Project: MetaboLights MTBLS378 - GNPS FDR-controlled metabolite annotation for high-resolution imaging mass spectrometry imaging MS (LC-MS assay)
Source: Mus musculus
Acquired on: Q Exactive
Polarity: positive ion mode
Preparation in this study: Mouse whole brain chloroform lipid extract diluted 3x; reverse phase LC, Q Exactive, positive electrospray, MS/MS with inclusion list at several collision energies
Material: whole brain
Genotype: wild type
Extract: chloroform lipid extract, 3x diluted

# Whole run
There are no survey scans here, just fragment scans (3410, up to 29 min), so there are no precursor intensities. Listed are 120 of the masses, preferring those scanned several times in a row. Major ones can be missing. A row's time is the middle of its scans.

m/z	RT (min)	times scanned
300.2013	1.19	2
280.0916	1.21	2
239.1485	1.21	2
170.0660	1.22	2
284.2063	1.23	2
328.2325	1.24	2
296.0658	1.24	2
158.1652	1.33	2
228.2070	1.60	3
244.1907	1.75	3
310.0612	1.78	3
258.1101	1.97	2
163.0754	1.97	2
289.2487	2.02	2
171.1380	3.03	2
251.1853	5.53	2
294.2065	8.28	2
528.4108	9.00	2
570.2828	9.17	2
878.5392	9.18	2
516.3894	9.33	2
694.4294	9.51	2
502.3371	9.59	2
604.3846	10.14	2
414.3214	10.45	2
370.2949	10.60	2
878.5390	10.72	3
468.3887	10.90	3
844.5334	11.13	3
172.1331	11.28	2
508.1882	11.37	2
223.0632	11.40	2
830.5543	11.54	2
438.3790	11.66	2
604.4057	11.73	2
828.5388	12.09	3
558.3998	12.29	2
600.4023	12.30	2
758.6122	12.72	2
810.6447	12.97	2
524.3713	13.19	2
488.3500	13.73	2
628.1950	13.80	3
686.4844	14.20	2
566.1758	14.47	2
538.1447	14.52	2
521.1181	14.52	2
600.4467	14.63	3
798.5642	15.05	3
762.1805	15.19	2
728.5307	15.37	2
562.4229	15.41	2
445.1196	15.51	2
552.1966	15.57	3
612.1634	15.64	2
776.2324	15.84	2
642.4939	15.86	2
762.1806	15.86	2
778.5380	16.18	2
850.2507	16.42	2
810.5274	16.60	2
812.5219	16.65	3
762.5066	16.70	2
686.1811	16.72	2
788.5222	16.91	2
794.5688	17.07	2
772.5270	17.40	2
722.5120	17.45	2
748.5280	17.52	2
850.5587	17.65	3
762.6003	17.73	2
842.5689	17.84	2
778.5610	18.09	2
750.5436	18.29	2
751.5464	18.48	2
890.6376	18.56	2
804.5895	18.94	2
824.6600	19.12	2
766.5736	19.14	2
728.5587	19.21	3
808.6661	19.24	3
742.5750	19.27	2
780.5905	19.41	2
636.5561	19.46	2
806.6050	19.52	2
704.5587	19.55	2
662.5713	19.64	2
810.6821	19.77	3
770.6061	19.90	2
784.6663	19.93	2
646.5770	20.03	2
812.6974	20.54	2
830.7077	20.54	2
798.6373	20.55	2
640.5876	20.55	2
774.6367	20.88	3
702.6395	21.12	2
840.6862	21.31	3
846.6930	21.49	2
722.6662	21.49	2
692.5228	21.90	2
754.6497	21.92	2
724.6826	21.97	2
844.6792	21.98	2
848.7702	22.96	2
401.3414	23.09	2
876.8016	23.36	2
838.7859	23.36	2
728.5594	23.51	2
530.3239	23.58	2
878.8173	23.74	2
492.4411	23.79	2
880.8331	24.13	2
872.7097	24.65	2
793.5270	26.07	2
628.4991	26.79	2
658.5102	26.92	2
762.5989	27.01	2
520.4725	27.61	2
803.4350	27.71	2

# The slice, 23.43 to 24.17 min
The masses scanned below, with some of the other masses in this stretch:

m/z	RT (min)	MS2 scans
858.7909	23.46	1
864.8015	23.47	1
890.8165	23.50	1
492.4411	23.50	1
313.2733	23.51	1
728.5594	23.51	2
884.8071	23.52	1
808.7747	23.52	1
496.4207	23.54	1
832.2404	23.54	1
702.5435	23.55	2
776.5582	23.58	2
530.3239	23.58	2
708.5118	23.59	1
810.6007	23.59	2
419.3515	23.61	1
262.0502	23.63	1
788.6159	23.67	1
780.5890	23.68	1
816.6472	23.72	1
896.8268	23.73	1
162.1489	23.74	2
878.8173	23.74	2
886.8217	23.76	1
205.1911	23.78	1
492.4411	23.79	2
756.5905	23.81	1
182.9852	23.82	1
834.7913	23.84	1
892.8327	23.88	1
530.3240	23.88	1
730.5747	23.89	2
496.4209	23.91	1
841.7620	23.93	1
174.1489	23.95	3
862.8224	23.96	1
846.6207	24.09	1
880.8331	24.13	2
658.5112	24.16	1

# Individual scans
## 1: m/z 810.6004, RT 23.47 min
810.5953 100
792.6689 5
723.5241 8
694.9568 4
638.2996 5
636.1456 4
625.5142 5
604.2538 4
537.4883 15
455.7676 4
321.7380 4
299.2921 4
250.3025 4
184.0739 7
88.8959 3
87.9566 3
Ion C46H85NO8P+, likely [M+H]+ of C46H84NO8P; structure open.

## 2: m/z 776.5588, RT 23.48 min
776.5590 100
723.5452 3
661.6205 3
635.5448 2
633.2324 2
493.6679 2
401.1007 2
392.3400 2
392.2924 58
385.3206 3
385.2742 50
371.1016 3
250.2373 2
Composition C45H79NO7P+; not identified further.

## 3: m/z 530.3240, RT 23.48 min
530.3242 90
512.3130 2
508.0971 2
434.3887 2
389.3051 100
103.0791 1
Lipid: LPE 22:4 (C27H48NO7P, [M+H]+). Double-bond position and branching are not determined.
Fragment ions: 389.3051: C25H41O3+; 530.3242: C27H49NO7P+ (precursor)

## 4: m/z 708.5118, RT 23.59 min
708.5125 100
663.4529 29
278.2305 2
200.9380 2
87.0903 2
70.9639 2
Precursor loses C2H7N to 663.4529. Low-mass fragments fit 87.0903 C4H11N2+.

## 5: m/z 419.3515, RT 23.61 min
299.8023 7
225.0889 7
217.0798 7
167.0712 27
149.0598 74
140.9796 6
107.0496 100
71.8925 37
[M+H]+ of C27H46O3; a weak lead is octadecyl 3-(4-hydroxyphenyl)propanoate, CCCCCCCCCCCCCCCCCCOC(=O)CCc1ccc(O)cc1 or something close to it.
Fragment ions: 107.0496: C7H7O+; 149.0598: C9H9O2+; 167.0712: C9H11O3+
Ranked candidates for C27H46O3 [M+H]+: octadecyl 3-(4-hydroxyphenyl)propanoate, CCCCCCCCCCCCCCCCCCOC(=O)CCc1ccc(O)cc1: 0.22; octadecyl 3-(2-hydroxyphenyl)propanoate, CCCCCCCCCCCCCCCCCCOC(=O)CCc1ccccc1O: 0.22; other: 0.56

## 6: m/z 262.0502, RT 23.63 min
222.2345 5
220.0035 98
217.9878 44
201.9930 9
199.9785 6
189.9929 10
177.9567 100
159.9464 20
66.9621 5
Likely inorganic or metal-containing ion.

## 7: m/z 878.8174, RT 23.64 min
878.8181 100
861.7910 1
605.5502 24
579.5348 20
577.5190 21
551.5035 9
[M+NH4]+ of TG 52:1, C55H104O6 (rule-based lipid annotation).
Fragment ions: 551.5035: C35H67O4+; 577.5190: C37H69O4+; 579.5348: C37H71O4+; 605.5502: C39H73O4+; 861.7910: C55H105O6+ (loss of NH3); 878.8181: C55H108NO6+ (precursor)

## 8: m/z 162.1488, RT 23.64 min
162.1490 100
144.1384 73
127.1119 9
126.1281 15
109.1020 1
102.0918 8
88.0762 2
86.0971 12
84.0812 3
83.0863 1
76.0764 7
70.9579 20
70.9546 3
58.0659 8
Composition C8H20NO2+; not identified further.
Fragment ions: 58.0659: C3H8N+; 76.0764: C3H10NO+ (loss of C5H10O); 86.0971: C5H12N+ (loss of C3H8O2); 102.0918: C5H12NO+ (loss of C3H8O); 126.1281: C8H16N+ (loss of 2 H2O); 127.1119: C8H15O+ (loss of H2O + NH3); 144.1384: C8H18NO+ (loss of H2O); 162.1490: C8H20NO2+ (precursor)

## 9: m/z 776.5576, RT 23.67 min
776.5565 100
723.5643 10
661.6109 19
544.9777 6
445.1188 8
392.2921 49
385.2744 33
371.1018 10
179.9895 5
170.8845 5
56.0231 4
Ion formula probably C45H79NO7P+. A better scan would help confirm this.

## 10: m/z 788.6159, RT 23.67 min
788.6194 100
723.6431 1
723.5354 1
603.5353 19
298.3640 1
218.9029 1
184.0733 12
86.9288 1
PC 36:1, C44H86NO8P, [M+H]+; phosphatidylcholine by its class-specific fragments. Only the total of carbons and double bonds is known.
Fragment ions: 184.0733: C5H15NO4P+; 603.5353: C39H71O4+; 788.6194: C44H87NO8P+ (precursor)

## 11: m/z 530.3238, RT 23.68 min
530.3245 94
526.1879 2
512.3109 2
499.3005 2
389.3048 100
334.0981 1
Lipid: LPE 22:4 (C27H48NO7P, [M+H]+).
Fragment ions: 389.3048: C25H41O3+; 530.3245: C27H49NO7P+ (precursor)

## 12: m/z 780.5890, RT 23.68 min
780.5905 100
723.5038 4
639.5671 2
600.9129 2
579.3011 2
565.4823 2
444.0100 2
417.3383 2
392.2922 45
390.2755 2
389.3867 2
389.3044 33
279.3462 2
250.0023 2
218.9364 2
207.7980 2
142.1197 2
Composition C45H83NO7P+; not identified further.
Fragment ions: 389.3044: C25H41O3+; 390.2755: C20H41NO4P+; 417.3383: C27H45O3+; 780.5905: C45H83NO7P+ (precursor)

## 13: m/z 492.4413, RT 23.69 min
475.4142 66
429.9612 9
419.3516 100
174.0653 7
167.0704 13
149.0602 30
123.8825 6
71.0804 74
Ion C31H58NO3+, likely [M+NH4]+ of C31H54O3; structure open.
Fragment ions: 149.0602: C9H9O2+; 167.0704: C9H11O3+; 419.3516: C27H47O3+ (loss of C4H11N); 475.4142: C31H55O3+ (loss of NH3)

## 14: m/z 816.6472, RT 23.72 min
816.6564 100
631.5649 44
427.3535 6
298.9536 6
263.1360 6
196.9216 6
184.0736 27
[M+H]+ of PC 38:1, C46H90NO8P (rule-based lipid annotation).
Fragment ions: 184.0736: C5H15NO4P+; 631.5649: C41H75O4+; 816.6564: C46H91NO8P+ (precursor)

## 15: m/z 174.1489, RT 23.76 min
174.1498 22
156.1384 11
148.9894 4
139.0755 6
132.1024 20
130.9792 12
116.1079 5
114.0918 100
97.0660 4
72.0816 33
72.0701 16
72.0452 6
Ion C9H20NO2+, likely [M+H]+ of C9H19NO2; structure open.
Fragment ions: 72.0452: C3H6NO+; 72.0816: C4H10N+; 114.0918: C6H12NO+ (loss of C3H8O); 116.1079: C6H14NO+ (loss of C3H6O); 132.1024: C6H14NO2+ (loss of C3H6); 156.1384: C9H18NO+ (loss of H2O); 174.1498: C9H20NO2+ (precursor)
Ranked candidates for C9H19NO2 [M+H]+: CC(=O)CC(C)NC(C)(C)CO (in silico): 0.14; other: 0.86

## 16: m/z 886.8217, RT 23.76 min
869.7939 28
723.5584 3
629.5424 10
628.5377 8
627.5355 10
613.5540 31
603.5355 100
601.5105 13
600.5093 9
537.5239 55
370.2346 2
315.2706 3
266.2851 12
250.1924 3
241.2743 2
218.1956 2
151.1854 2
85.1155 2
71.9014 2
Ion formula probably C57H108NO5+.
Fragment ions: 266.2851: C18H36N+; 537.5239: C35H69O3+; 603.5355: C39H71O4+; 613.5540: C41H73O3+; 869.7939: C57H105O5+ (loss of NH3)

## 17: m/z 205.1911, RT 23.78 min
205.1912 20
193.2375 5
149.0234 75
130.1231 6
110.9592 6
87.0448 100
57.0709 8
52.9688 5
Ion formula probably C10H25N2O2+. This ion alone may not settle the call.
Fragment ions: 57.0709: C4H9+; 87.0448: C4H7O2+; 130.1231: C7H16NO+ (loss of C3H9NO); 205.1912: C10H25N2O2+ (precursor)

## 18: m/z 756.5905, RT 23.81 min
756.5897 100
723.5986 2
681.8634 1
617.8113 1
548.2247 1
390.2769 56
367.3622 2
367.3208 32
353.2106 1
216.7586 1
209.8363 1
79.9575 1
Ion formula probably C43H83NO7P+. Likely class: Glycerophospholipids.
Fragment ions: 367.3208: C23H43O3+; 756.5897: C43H83NO7P+ (precursor)

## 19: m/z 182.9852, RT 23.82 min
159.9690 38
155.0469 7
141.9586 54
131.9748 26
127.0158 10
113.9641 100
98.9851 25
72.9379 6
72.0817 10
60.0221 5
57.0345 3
Reads as iron adduct ion (FeC5H7N2O2+).

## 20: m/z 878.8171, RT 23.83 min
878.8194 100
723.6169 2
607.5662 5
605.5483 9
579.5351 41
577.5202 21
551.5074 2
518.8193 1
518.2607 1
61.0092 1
Level 3: TG 52:1 | C55H104O6 | [M+NH4]+. Sum composition; the individual chains are not resolved.
Fragment ions: 577.5202: C37H69O4+; 579.5351: C37H71O4+; 605.5483: C39H73O4+; 607.5662: C39H75O4+; 878.8194: C55H108NO6+ (precursor)

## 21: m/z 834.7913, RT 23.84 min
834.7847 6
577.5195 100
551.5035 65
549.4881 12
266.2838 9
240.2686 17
Ion formula probably C53H104NO5+.
Fragment ions: 240.2686: C16H34N+; 266.2838: C18H36N+; 549.4881: C35H65O4+; 551.5035: C35H67O4+; 577.5195: C37H69O4+; 834.7847: C53H104NO5+ (precursor)

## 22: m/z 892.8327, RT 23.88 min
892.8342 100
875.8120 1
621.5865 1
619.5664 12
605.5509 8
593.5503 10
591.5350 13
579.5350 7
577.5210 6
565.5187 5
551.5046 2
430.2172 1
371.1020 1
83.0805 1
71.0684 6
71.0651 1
Level 3: TG 53:1 | C56H106O6 | [M+NH4]+.
Fragment ions: 551.5046: C35H67O4+; 565.5187: C36H69O4+; 577.5210: C37H69O4+; 579.5350: C37H71O4+; 591.5350: C38H71O4+; 593.5503: C38H73O4+; 605.5509: C39H73O4+; 619.5664: C40H75O4+; 621.5865: C40H77O4+; 875.8120: C56H107O6+ (loss of NH3); 892.8342: C56H110NO6+ (precursor)

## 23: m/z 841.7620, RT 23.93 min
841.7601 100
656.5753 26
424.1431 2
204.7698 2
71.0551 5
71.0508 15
Ion formula probably C53H102NaO5+.

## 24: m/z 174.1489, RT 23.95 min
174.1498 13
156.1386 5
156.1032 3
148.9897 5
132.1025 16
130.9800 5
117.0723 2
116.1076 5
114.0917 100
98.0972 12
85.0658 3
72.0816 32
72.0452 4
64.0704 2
Ion C9H20NO2+, likely [M+H]+ of C9H19NO2; structure open.
Fragment ions: 72.0816: C4H10N+; 98.0972: C6H12N+ (loss of C3H8O2); 114.0917: C6H12NO+ (loss of C3H8O); 116.1076: C6H14NO+ (loss of C3H6O); 132.1025: C6H14NO2+ (loss of C3H6); 156.1386: C9H18NO+ (loss of H2O); 174.1498: C9H20NO2+ (precursor)
Ranked candidates for C9H19NO2 [M+H]+: CC(=O)CC(C)NC(C)(C)CO (in silico): 0.14; other: 0.86

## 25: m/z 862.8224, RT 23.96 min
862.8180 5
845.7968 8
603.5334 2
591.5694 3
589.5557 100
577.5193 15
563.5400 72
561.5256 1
Ion formula probably C55H108NO5+.
Fragment ions: 563.5400: C37H71O3+; 577.5193: C37H69O4+; 589.5557: C39H73O3+; 845.7968: C55H105O5+ (loss of NH3); 862.8180: C55H108NO5+ (precursor)

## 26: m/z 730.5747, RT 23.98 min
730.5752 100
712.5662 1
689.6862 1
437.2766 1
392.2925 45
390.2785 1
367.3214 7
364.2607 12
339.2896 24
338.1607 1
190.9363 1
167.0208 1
Composition C41H81NO7P+; not identified further.
Fragment ions: 339.2896: C21H39O3+; 367.3214: C23H43O3+; 730.5752: C41H81NO7P+ (precursor)

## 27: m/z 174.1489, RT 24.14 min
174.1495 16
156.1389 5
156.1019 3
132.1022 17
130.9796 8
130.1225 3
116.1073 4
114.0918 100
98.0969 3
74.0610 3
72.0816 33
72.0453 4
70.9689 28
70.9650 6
Ion C9H20NO2+, likely [M+H]+ of C9H19NO2; structure open.
Fragment ions: 72.0453: C3H6NO+; 72.0816: C4H10N+; 114.0918: C6H12NO+ (loss of C3H8O); 132.1022: C6H14NO2+ (loss of C3H6); 156.1389: C9H18NO+ (loss of H2O); 174.1495: C9H20NO2+ (precursor)
Ranked candidates for C9H19NO2 [M+H]+: CC(=O)CC(C)NC(C)(C)CO (in silico): 0.14; other: 0.86

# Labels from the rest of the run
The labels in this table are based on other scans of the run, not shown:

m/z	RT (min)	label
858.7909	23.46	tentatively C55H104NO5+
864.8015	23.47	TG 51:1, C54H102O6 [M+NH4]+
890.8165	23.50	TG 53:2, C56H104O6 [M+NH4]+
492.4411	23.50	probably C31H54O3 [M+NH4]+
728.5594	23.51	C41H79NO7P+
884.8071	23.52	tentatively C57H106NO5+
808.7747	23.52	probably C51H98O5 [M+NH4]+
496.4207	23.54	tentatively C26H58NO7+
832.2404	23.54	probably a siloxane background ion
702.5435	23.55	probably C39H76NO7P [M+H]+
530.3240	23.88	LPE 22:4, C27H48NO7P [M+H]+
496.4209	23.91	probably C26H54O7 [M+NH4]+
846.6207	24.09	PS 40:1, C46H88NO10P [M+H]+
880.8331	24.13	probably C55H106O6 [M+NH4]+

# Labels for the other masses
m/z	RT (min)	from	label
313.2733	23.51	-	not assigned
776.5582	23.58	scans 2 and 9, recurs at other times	C45H79NO7P+ (perhaps background, or a peak's tail)
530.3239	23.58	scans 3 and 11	LPE 22:4, C27H48NO7P [M+H]+
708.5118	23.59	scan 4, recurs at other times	not assigned (perhaps background, or a peak's tail)
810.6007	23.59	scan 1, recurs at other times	probably C46H84NO8P [M+H]+ (perhaps background, or a peak's tail)
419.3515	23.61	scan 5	tentatively octadecyl 3-(4-hydroxyphenyl)propanoate or an isomer, C27H46O3 [M+H]+, usually a lab contaminant
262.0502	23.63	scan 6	probably an inorganic or metal-containing ion
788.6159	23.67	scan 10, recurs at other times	PC 36:1, C44H86NO8P [M+H]+ (perhaps background, or a peak's tail)
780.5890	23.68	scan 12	C45H83NO7P+
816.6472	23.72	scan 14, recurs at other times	PC 38:1, C46H90NO8P [M+H]+ (perhaps background, or a peak's tail)
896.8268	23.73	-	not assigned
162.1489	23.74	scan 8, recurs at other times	C8H20NO2+ (perhaps background, or a peak's tail)
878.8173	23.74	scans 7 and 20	TG 52:1, C55H104O6 [M+NH4]+
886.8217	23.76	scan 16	tentatively C57H108NO5+
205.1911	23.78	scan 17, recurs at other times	tentatively C10H25N2O2+ (perhaps background, or a peak's tail)
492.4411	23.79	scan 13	probably C31H54O3 [M+NH4]+
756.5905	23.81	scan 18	tentatively C43H83NO7P+
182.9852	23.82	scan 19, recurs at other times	probably an iron adduct ion (perhaps background, or a peak's tail)
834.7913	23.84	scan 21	tentatively C53H104NO5+
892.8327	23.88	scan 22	TG 53:1, C56H106O6 [M+NH4]+
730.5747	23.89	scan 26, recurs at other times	C41H81NO7P+ (perhaps background, or a peak's tail)
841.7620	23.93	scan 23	tentatively C53H102NaO5+
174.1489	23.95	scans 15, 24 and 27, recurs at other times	probably C9H19NO2 [M+H]+ (perhaps background, or a peak's tail)
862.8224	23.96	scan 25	tentatively C55H108NO5+
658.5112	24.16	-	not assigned